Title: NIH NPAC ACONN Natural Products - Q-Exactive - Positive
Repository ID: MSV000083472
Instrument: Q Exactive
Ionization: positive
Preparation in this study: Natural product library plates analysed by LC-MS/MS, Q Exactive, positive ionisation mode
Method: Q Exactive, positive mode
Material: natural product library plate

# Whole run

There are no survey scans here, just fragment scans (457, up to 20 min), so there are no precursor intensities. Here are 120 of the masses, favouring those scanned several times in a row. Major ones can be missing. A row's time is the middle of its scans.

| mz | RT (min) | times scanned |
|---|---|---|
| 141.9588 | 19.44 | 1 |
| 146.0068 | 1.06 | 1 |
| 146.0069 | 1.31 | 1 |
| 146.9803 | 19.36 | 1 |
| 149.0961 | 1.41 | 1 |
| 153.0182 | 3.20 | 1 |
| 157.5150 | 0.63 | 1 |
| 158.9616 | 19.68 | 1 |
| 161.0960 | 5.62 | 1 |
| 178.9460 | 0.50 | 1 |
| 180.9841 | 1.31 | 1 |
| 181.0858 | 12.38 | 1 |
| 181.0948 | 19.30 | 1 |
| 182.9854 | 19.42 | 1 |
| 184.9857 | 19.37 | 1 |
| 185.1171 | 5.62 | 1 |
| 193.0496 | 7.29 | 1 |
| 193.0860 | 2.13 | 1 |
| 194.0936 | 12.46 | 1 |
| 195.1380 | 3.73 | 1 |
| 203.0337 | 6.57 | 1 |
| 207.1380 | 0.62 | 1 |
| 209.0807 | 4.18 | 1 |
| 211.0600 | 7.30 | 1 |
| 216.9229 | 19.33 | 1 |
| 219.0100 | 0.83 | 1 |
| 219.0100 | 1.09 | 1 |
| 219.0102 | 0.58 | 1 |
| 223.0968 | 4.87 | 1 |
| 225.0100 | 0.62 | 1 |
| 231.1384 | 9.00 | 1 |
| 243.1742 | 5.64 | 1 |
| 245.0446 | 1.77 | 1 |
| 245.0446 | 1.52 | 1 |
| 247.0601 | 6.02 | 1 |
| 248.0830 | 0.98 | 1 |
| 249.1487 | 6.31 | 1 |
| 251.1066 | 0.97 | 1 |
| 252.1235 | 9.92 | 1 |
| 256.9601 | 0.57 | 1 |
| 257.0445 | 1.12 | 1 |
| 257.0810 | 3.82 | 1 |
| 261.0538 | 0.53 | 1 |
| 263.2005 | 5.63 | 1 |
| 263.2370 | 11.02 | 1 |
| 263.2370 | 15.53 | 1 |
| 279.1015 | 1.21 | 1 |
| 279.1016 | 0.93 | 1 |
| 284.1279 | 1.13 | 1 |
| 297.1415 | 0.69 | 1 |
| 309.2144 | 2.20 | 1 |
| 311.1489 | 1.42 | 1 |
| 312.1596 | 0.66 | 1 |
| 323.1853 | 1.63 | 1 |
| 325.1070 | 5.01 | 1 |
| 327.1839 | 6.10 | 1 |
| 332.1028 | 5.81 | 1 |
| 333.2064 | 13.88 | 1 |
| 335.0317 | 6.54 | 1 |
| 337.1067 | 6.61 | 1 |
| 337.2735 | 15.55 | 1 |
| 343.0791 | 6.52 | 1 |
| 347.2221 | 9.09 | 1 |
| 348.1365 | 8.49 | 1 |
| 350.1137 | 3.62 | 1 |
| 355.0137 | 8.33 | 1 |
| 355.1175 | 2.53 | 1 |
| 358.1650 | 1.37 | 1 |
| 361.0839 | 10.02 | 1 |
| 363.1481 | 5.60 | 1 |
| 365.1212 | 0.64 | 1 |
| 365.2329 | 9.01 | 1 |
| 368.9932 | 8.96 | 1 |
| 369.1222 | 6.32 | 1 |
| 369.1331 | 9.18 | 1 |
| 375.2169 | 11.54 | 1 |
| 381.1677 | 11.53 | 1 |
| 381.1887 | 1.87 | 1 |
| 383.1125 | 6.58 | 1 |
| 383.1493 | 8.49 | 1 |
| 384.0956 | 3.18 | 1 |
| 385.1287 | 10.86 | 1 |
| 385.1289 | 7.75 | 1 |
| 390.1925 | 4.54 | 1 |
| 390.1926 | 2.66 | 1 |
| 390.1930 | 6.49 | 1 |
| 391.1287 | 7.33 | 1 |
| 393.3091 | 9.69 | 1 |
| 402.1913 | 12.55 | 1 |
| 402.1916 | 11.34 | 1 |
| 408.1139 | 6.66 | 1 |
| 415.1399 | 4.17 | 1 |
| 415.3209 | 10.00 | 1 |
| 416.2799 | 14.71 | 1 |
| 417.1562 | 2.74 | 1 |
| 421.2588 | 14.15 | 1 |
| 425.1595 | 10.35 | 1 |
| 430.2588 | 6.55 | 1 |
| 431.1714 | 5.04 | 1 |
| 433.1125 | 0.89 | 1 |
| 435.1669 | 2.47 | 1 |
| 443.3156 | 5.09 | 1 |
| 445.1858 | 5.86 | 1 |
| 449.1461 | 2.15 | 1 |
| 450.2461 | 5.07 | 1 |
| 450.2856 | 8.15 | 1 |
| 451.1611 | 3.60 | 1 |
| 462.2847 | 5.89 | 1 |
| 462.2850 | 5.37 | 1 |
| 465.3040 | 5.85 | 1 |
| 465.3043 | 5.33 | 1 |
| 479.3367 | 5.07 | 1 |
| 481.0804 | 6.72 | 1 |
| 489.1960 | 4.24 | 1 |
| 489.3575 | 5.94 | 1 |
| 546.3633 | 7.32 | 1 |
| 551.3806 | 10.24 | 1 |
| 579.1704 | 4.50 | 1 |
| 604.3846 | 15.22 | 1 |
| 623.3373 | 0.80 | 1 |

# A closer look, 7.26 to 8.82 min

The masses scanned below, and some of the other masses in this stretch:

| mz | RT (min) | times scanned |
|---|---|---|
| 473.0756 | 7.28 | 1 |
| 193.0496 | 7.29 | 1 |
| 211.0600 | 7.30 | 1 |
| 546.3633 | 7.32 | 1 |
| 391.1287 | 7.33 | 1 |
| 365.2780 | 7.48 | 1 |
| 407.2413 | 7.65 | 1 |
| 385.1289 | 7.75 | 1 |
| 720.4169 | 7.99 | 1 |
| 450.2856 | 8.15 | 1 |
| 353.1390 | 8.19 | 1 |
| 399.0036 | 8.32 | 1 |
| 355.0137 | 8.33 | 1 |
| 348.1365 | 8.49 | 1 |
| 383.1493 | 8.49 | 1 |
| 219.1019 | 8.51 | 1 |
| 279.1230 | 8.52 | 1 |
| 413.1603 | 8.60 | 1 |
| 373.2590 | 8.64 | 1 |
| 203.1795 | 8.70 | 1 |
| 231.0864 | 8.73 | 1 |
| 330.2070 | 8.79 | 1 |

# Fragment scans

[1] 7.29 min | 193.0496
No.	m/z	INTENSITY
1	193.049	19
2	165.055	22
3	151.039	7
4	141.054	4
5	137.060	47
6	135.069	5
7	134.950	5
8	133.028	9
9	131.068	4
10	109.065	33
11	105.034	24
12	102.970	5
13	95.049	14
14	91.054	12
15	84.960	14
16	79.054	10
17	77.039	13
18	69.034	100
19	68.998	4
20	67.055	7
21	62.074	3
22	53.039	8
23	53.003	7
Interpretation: Composition C10H9O4+; not identified further.
Assigned peaks:
  m/z 53.003 C3HO+ loss of C7H8O3
  m/z 53.039 C4H5+ loss of C6H4O4
  m/z 68.998 C3HO2+ loss of C7H8O2
  m/z 69.034 C4H5O+ loss of C6H4O3
  m/z 77.039 C6H5+ loss of C4H4O4
  m/z 79.054 C6H7+ loss of C4H2O4
  m/z 91.054 C7H7+ loss of C3H2O4
  m/z 95.049 C6H7O+ loss of C4H2O3
  m/z 105.034 C7H5O+ loss of C3H4O3
  m/z 109.065 C7H9O+ loss of C3O3
  m/z 133.028 C8H5O2+ loss of C2H4O2
  m/z 137.060 C8H9O2+ loss of C2O2
  m/z 151.039 C8H7O3+ loss of C2H2O
  m/z 165.055 C9H9O3+ loss of CO
  m/z 193.049 precursor

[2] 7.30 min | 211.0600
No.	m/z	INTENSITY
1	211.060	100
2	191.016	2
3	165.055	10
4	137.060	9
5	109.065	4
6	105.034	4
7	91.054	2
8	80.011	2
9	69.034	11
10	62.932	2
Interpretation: Composition C10H11O5+; not identified further. Likely class: Pyrans.
Assigned peaks:
  m/z 69.034 C4H5O+ loss of C6H6O4
  m/z 91.054 C7H7+ loss of C3H4O5
  m/z 105.034 C7H5O+ loss of C3H6O4
  m/z 109.065 C7H9O+ loss of C3H2O4
  m/z 137.060 C8H9O2+ loss of C2H2O3
  m/z 165.055 C9H9O3+ loss of CH2O2
  m/z 211.060 precursor

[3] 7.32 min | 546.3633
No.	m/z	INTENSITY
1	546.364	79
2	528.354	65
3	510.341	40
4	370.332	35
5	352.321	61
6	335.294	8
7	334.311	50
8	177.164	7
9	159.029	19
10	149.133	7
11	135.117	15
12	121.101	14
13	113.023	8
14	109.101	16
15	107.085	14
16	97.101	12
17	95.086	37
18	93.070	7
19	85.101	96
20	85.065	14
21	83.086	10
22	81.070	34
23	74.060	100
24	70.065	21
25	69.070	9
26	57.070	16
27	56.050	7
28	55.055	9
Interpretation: C28H52NO9+; most likely C28H51NO9 as [M+H]+. No structure assigned. Likely class: Carboxylic acids and derivatives.
Assigned peaks:
  m/z 55.055 C4H7+
  m/z 56.050 C3H6N+
  m/z 57.070 C4H9+
  m/z 69.070 C5H9+
  m/z 70.065 C4H8N+
  m/z 74.060 C3H8NO+
  m/z 81.070 C6H9+
  m/z 83.086 C6H11+
  m/z 85.065 C5H9O+
  m/z 85.101 C6H13+
  m/z 93.070 C7H9+
  m/z 95.086 C7H11+
  m/z 97.101 C7H13+
  m/z 107.085 C8H11+
  m/z 109.101 C8H13+
  m/z 113.023 C5H5O3+
  m/z 121.101 C9H13+
  m/z 135.117 C10H15+
  m/z 149.133 C11H17+
  m/z 159.029 C6H7O5+
  m/z 177.164 C13H21+
  m/z 334.311 C22H40NO+
  m/z 335.294 C22H39O2+
  m/z 352.321 C22H42NO2+ loss of C6H10O7
  m/z 370.332 C22H44NO3+ loss of C6H8O6
  m/z 510.341 C28H48NO7+ loss of 2 H2O
  m/z 528.354 C28H50NO8+ loss of H2O
  m/z 546.364 precursor
Structure candidates, most likely first:
  CCCCC(C)C(=O)C(CC(C)CCCCCCC(O)CC(O)C(C)N)OC(=O)CC(CC(=O)O)C(=O)O as [M+H]+ (in silico) 19%
  CCCCC(C)C(OC(=O)CC(CC(=O)O)C(=O)O)C(O)CC(C)CC(O)CCCCC(O)CC(O)C(C)N as [M+H-H2O]+ 7%
  CCCCC(C)C(O)C(CC(C)CC(O)CCCCC(O)CC(O)C(C)N)OC(=O)CC(CC(=O)O)C(=O)O as [M+H-H2O]+ 6%
  other 68%

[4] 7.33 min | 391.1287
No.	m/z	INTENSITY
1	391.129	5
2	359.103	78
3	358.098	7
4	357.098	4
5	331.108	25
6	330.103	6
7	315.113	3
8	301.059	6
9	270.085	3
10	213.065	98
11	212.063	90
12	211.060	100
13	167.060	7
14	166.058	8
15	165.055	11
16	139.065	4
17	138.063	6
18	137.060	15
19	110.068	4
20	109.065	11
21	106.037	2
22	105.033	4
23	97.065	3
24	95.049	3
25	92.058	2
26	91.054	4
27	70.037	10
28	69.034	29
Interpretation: Tentative composition C22H19N2O5+.
Assigned peaks:
  m/z 69.034 C4H5O+
  m/z 105.033 C7H5O+
  m/z 109.065 C7H9O+
  m/z 137.060 C8H9O2+
  m/z 165.055 C9H9O3+
  m/z 167.060 C11H7N2+
  m/z 211.060 C10H11O5+ loss of C12H8N2
  m/z 213.065 C12H9N2O2+ loss of C10H10O3
  m/z 331.108 C20H15N2O3+ loss of C2H4O2
  m/z 359.103 C21H15N2O4+ loss of CH4O
  m/z 391.129 precursor

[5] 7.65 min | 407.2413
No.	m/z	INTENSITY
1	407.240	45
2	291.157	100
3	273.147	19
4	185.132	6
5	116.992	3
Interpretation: [M+Na]+ of C21H36O6; best candidate, uncertain: CCCCCC(=O)OC1C=C(CO)C(O)(CO)C2(C)C(O)CCC(C)(C)C12. Likely class: Fatty Acyls.
Assigned peaks:
  m/z 185.132 C14H17+
  m/z 273.147 C15H22NaO3+ loss of C6H14O3
  m/z 291.157 C15H24NaO4+ loss of C6H12O2
  m/z 407.240 precursor
Structure candidates for C21H36O6 [M+Na]+, most likely first:
  CCCCCC(=O)OC1C=C(CO)C(O)(CO)C2(C)C(O)CCC(C)(C)C12 65%
  other 35%

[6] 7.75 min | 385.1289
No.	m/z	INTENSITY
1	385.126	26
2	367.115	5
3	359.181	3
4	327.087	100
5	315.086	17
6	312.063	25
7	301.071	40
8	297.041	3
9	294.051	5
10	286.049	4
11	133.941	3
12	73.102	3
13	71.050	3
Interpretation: [M+H]+ of C21H20O7; probably COc1c2c(c(O)c3c(=O)c4c(OC)cccc4oc13)C1CCCC(C)(O2)O1 or a near isomer.
Assigned peaks:
  m/z 301.071 C16H13O6+ loss of C5H8O
  m/z 312.063 C17H12O6+•
  m/z 315.086 C17H15O6+ loss of C4H6O
  m/z 327.087 C18H15O6+ loss of C3H6O
  m/z 385.126 precursor
Structure candidates for C21H20O7 [M+H]+, most likely first:
  COc1c2c(c(O)c3c(=O)c4c(OC)cccc4oc13)C1CCCC(C)(O2)O1 11%
  COc1ccc2oc3cc4c(c(O)c3c(=O)c2c1OC)C1CCCC(C)(O4)O1 (in silico) 4%
  other 85%

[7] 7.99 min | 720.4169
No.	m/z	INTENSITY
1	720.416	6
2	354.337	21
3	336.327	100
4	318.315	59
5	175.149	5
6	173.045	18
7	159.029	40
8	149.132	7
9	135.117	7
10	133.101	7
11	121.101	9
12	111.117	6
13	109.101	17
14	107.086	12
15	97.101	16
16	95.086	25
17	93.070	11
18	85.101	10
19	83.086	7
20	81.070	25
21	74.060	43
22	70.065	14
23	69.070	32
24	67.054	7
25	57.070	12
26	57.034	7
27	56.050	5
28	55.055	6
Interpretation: C35H62NO14+; most likely C35H61NO14 as [M+H]+. No structure assigned.
Assigned peaks:
  m/z 55.055 C4H7+
  m/z 56.050 C3H6N+
  m/z 57.034 C3H5O+
  m/z 57.070 C4H9+
  m/z 67.054 C5H7+
  m/z 69.070 C5H9+
  m/z 70.065 C4H8N+
  m/z 74.060 C3H8NO+
  m/z 81.070 C6H9+
  m/z 83.086 C6H11+
  m/z 85.101 C6H13+
  m/z 93.070 C7H9+
  m/z 95.086 C7H11+
  m/z 97.101 C7H13+
  m/z 107.086 C8H11+
  m/z 109.101 C8H13+
  m/z 111.117 C8H15+
  m/z 121.101 C9H13+
  m/z 133.101 C10H13+
  m/z 135.117 C10H15+
  m/z 149.132 C11H17+
  m/z 159.029 C6H7O5+
  m/z 173.045 C7H9O5+
  m/z 318.315 C22H40N+
  m/z 336.327 C22H42NO+
  m/z 354.337 C22H44NO2+
  m/z 720.416 precursor
Structure candidates for C35H61NO14 [M+H]+, most likely first:
  CCCCC(C)C(OC(=O)CC(CC(=O)O)C(=O)O)C(CC(C)CCCCCCC(O)CC(O)C(C)N)OC(=O)CC(CC(=O)O)C(=O)OC 16%
  CCCCC(C)C(OC(=O)CC(CC(=O)O)C(=O)O)C(CC(C)CCCCCCCCC(O)C(O)C(C)N)OC(=O)CC(CC(=O)O)C(=O)O (in silico) 3%
  other 81%

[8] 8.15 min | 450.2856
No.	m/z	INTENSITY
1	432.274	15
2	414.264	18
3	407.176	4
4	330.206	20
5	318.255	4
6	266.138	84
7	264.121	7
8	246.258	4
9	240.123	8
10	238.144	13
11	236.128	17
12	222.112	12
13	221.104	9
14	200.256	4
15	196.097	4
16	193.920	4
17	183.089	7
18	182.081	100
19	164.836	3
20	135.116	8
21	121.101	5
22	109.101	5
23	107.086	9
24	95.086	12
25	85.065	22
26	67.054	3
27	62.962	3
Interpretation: Composition C25H40NO6+; not identified further. Likely class: Prenol lipids.
Assigned peaks:
  m/z 85.065 C5H9O+
  m/z 95.086 C7H11+
  m/z 107.086 C8H11+
  m/z 109.101 C8H13+
  m/z 121.101 C9H13+
  m/z 135.116 C10H15+
  m/z 182.081 C9H12NO3+
  m/z 222.112 C12H16NO3+
  m/z 236.128 C13H18NO3+
  m/z 238.144 C13H20NO3+
  m/z 240.123 C12H18NO4+
  m/z 266.138 C14H20NO4+ loss of C11H20O2
  m/z 330.206 C20H28NO3+ loss of C5H12O3
  m/z 414.264 C25H36NO4+ loss of 2 H2O
  m/z 432.274 C25H38NO5+ loss of H2O

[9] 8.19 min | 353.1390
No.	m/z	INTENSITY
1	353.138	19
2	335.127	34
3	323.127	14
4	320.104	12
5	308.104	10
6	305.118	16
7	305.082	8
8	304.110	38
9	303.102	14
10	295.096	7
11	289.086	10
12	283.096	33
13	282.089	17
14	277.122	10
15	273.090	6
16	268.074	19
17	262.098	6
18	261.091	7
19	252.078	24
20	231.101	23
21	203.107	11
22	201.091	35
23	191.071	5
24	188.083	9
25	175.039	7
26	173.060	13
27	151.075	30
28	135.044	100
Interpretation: Tentatively Planinin, COc1ccc(C2OCC3C(c4ccc5c(c4)OCO5)OCC23)cc1OC or a related isomer (C21H22O6, [M+H-H2O]+).
Assigned peaks:
  m/z 135.044 C8H7O2+
  m/z 151.075 C9H11O2+
  m/z 173.060 C11H9O2+ loss of C10H12O3
  m/z 175.039 C10H7O3+ loss of C11H14O2
  m/z 201.091 C13H13O2+ loss of C8H8O3
  m/z 203.107 C13H15O2+ loss of C8H6O3
  m/z 231.101 C14H15O3+ loss of C7H6O2
  m/z 252.078 C16H12O3+•
  m/z 261.091 C18H13O2+ loss of C3H8O3
  m/z 268.074 C16H12O4+•
  m/z 273.090 C19H13O2+
  m/z 277.122 C19H17O2+ loss of C2H4O3
  m/z 282.089 C17H14O4+•
  m/z 283.096 C17H15O4+ loss of C4H6O
  m/z 289.086 C19H13O3+
  m/z 295.096 C18H15O4+ loss of C3H6O
  m/z 303.102 C20H15O3+
  m/z 304.110 C20H16O3+•
  m/z 305.118 C20H17O3+ loss of CH4O2
  m/z 308.104 C19H16O4+•
  m/z 320.104 C20H16O4+•
  m/z 323.127 C20H19O4+ loss of CH2O
  m/z 335.127 C21H19O4+ loss of H2O
  m/z 353.138 precursor
Structure candidates for C21H22O6 [M+H-H2O]+, most likely first:
  Planinin, COc1ccc(C2OCC3C(c4ccc5c(c4)OCO5)OCC23)cc1OC 40%
  other 60%

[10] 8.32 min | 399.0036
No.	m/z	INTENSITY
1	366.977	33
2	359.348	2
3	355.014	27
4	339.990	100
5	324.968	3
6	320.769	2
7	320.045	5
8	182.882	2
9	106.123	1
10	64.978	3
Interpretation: C17H13Cl2O7+; most likely C17H12Cl2O7 as [M+H]+. No structure assigned.
Assigned peaks:
  m/z 339.990 C15H10Cl2O5+•
  m/z 355.014 C16H13Cl2O5+ loss of CO2
  m/z 366.977 C16H9Cl2O6+ loss of CH4O
Structure candidates for C17H12Cl2O7 [M+H]+, most likely first:
  Geodin, COC(=O)C1=CC(=O)C=C(OC)C12Oc1c(Cl)c(C)c(Cl)c(O)c1C2=O 27%
  COC(=O)C1=CC(=O)C=C(C)C12Oc1c(Cl)c(OC)c(Cl)c(O)c1C2=O (in silico) 4%
  other 69%

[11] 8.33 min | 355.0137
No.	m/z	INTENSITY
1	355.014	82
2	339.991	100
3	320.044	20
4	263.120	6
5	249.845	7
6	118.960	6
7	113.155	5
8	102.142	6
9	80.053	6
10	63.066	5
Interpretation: Tentative composition C16H13Cl2O5+. Likely class: Benzopyrans. May be an in-source fragment.
Assigned peaks:
  m/z 320.044 C16H13ClO5+•
  m/z 339.991 C15H10Cl2O5+•
  m/z 355.014 precursor

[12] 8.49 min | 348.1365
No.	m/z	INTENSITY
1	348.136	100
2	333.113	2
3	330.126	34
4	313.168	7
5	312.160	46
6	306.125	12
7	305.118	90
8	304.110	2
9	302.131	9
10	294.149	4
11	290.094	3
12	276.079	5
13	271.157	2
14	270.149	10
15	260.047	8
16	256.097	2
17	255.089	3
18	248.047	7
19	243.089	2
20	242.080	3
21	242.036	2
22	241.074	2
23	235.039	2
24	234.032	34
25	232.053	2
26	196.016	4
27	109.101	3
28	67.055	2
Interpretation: C19H23ClNO3+; most likely C19H22ClNO3 as [M+H]+. No structure assigned.
Assigned peaks:
  m/z 196.016 C9H7ClNO2+ loss of C10H16O
  m/z 234.032 C12H9ClNO2+ loss of C7H14O
  m/z 248.047 C13H11ClNO2+ loss of C6H12O
  m/z 260.047 C14H11ClNO2+ loss of C5H12O
  m/z 270.149 C17H20NO2+ loss of C2H3ClO
  m/z 276.079 C15H15ClNO2+ loss of C4H8O
  m/z 294.149 C19H20NO2+
  m/z 302.131 C18H21ClNO+ loss of CH2O2
  m/z 305.118 C17H20ClNO2+•
  m/z 306.125 C17H21ClNO2+ loss of C2H2O
  m/z 312.160 C19H22NO3+ loss of HCl
  m/z 330.126 C19H21ClNO2+ loss of H2O
  m/z 348.136 precursor

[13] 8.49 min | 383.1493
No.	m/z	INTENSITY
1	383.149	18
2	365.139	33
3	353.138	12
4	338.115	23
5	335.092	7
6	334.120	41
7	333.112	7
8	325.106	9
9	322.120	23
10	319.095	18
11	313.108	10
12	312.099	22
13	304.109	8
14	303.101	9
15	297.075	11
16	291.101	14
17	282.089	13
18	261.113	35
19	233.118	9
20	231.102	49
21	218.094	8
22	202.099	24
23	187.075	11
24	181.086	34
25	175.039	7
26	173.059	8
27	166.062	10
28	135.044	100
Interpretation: Composition C22H23O6+; not identified further.
Assigned peaks:
  m/z 135.044 C8H7O2+
  m/z 173.059 C11H9O2+
  m/z 175.039 C10H7O3+
  m/z 181.086 C10H13O3+
  m/z 187.075 C12H11O2+ loss of C10H12O4
  m/z 202.099 C13H14O2+•
  m/z 231.102 C14H15O3+ loss of C8H8O3
  m/z 233.118 C14H17O3+ loss of C8H6O3
  m/z 261.113 C15H17O4+ loss of C7H6O2
  m/z 282.089 C17H14O4+•
  m/z 291.101 C19H15O3+ loss of C3H8O3
  m/z 297.075 C17H13O5+ loss of C5H10O
  m/z 303.101 C20H15O3+
  m/z 312.099 C18H16O5+•
  m/z 313.108 C18H17O5+ loss of C4H6O
  m/z 322.120 C20H18O4+•
  m/z 325.106 C19H17O5+ loss of C3H6O
  m/z 333.112 C21H17O4+
  m/z 334.120 C21H18O4+•
  m/z 335.092 C20H15O5+
  m/z 338.115 C20H18O5+•
  m/z 353.138 C21H21O5+ loss of CH2O
  m/z 365.139 C22H21O5+ loss of H2O
  m/z 383.149 precursor

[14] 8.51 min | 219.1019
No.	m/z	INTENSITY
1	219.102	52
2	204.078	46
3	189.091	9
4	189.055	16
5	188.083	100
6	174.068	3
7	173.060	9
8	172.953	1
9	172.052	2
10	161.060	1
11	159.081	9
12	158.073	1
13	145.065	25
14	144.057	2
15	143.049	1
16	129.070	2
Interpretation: Composition C13H15O3+; not identified further. Likely class: Naphthalenes.
Assigned peaks:
  m/z 145.065 C10H9O+ loss of C3H6O2
  m/z 159.081 C11H11O+ loss of C2H4O2
  m/z 173.060 C11H9O2+ loss of C2H6O
  m/z 188.083 C12H12O2+•
  m/z 189.055 C11H9O3+ loss of C2H6
  m/z 189.091 C12H13O2+ loss of CH2O
  m/z 204.078 C12H12O3+•
  m/z 219.102 precursor

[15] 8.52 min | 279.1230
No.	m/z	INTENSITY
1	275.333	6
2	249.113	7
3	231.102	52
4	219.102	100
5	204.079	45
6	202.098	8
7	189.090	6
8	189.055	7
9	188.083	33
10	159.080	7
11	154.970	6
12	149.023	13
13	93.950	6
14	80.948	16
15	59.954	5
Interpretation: Composition C15H19O5+; not identified further.
Assigned peaks:
  m/z 149.023 C8H5O3+ loss of C7H14O2
  m/z 159.080 C11H11O+ loss of C4H8O4
  m/z 188.083 C12H12O2+•
  m/z 189.055 C11H9O3+ loss of C4H10O2
  m/z 189.090 C12H13O2+ loss of C3H6O3
  m/z 204.079 C12H12O3+•
  m/z 219.102 C13H15O3+ loss of C2H4O2
  m/z 231.102 C14H15O3+ loss of CH4O2
  m/z 249.113 C14H17O4+ loss of CH2O

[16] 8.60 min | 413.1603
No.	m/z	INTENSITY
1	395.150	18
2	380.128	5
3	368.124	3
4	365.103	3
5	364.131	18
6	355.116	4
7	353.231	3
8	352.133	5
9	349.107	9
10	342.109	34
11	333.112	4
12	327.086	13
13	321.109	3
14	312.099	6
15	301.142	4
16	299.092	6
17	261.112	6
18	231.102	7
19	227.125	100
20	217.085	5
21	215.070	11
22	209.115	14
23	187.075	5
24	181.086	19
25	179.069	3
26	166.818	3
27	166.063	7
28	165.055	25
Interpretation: Tentative composition C23H25O7+.
Assigned peaks:
  m/z 165.055 C9H9O3+
  m/z 181.086 C10H13O3+
  m/z 187.075 C12H11O2+
  m/z 215.070 C13H11O3+ loss of C10H14O4
  m/z 217.085 C13H13O3+ loss of C10H12O4
  m/z 231.102 C14H15O3+ loss of C9H10O4
  m/z 261.112 C15H17O4+ loss of C8H8O3
  m/z 299.092 C17H15O5+ loss of C6H10O2
  m/z 301.142 C18H21O4+ loss of C5H4O3
  m/z 327.086 C18H15O6+ loss of C5H10O
  m/z 342.109 C19H18O6+•
  m/z 349.107 C21H17O5+
  m/z 355.116 C20H19O6+ loss of C3H6O
  m/z 364.131 C22H20O5+•
  m/z 395.150 C23H23O6+ loss of H2O

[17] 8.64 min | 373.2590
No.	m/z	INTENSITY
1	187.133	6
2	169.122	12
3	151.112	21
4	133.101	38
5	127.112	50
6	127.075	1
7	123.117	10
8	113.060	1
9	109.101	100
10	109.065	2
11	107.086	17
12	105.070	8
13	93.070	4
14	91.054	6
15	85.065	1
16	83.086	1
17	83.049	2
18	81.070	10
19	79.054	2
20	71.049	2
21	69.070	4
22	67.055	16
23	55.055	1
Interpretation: Composition C20H37O6+; not identified further.
Assigned peaks:
  m/z 67.055 C5H7+
  m/z 69.070 C5H9+
  m/z 81.070 C6H9+
  m/z 91.054 C7H7+
  m/z 105.070 C8H9+
  m/z 107.086 C8H11+
  m/z 109.101 C8H13+
  m/z 123.117 C9H15+
  m/z 127.112 C8H15O+
  m/z 133.101 C10H13+
  m/z 151.112 C10H15O+
  m/z 169.122 C10H17O2+
  m/z 187.133 C10H19O3+ loss of C10H18O3
Structure candidates, most likely first:
  verbalactone, CCCCCC1CC(O)CC(=O)OC(CCCCC)CC(O)CC(=O)O1 as [M+H]+ 9%
  4-Hydroxy-10-methyl-2-oxecanone, CC1CCCCCC(O)CC(=O)O1 as [2M+H]+ 4%
  4-hydroxy-6-(3-methylbutyl)oxan-2-one, CC(C)CCC1CC(O)CC(=O)O1 as [2M+H]+ 4%
  4-hydroxy-6-pentyloxan-2-one, CCCCCC1CC(O)CC(=O)O1 as [2M+H]+ 3%
  other 80%

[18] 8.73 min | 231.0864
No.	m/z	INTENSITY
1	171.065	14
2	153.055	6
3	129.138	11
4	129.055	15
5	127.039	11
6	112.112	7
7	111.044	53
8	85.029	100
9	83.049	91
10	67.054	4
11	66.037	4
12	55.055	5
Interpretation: Composition C10H15O6+; not identified further.
Assigned peaks:
  m/z 55.055 C4H7+ loss of C6H8O6
  m/z 67.054 C5H7+ loss of C5H8O6
  m/z 83.049 C5H7O+ loss of C5H8O5
  m/z 85.029 C4H5O2+ loss of C6H10O4
  m/z 111.044 C6H7O2+ loss of C4H8O4
  m/z 127.039 C6H7O3+ loss of C4H8O3
  m/z 129.055 C6H9O3+ loss of C4H6O3
  m/z 153.055 C8H9O3+ loss of C2H6O3
  m/z 171.065 C8H11O4+ loss of C2H4O2

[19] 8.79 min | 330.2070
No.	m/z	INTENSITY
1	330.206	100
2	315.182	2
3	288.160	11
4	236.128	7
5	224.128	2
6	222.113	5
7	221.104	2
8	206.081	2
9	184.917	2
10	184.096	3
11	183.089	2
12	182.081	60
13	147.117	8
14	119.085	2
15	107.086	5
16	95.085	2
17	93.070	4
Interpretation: Tentative composition C20H28NO3+.
Assigned peaks:
  m/z 93.070 C7H9+
  m/z 107.086 C8H11+
  m/z 147.117 C11H15+ loss of C9H13NO3
  m/z 182.081 C9H12NO3+ loss of C11H16
  m/z 184.096 C9H14NO3+ loss of C11H14
  m/z 222.113 C12H16NO3+ loss of C8H12
  m/z 236.128 C13H18NO3+ loss of C7H10
  m/z 288.160 C17H22NO3+ loss of C3H6
  m/z 330.206 precursor

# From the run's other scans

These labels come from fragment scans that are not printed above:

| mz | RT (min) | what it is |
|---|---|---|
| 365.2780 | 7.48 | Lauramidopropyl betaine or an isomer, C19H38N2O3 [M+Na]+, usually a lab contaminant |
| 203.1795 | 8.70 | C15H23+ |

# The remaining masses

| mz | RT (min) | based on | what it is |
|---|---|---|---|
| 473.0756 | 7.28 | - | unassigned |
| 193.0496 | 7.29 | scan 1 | C10H9O4+ |
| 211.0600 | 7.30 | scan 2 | C10H11O5+ |
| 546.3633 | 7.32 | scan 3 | probably C28H51NO9 [M+H]+ |
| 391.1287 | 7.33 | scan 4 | tentatively C22H19N2O5+ |
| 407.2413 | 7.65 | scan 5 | tentatively CCCCCC(=O)OC1C=C(CO)C(O)(CO)C2(C)C(O)CCC(C)(C)C12, C21H36O6 [M+Na]+ |
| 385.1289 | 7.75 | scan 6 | likely COc1c2c(c(O)c3c(=O)c4c(OC)cccc4oc13)C1CCCC(C)(O2)O1 or an isomer, C21H20O7 [M+H]+ |
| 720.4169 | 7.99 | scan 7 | probably C35H61NO14 [M+H]+ |
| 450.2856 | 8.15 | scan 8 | C25H40NO6+ |
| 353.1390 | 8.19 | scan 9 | tentatively Planinin or an isomer, C21H22O6 [M+H-H2O]+ |
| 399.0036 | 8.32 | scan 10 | probably C17H12Cl2O7 [M+H]+ |
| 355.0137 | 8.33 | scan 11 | tentatively C16H13Cl2O5+ |
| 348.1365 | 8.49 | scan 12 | probably C19H22ClNO3 [M+H]+ |
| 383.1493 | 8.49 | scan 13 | C22H23O6+ |
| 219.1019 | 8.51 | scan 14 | C13H15O3+ |
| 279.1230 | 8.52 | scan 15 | C15H19O5+ |
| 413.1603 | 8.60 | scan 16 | tentatively C23H25O7+ |
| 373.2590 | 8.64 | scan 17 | C20H37O6+ |
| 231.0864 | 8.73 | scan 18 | C10H15O6+ |
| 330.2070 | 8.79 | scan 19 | tentatively C20H28NO3+ |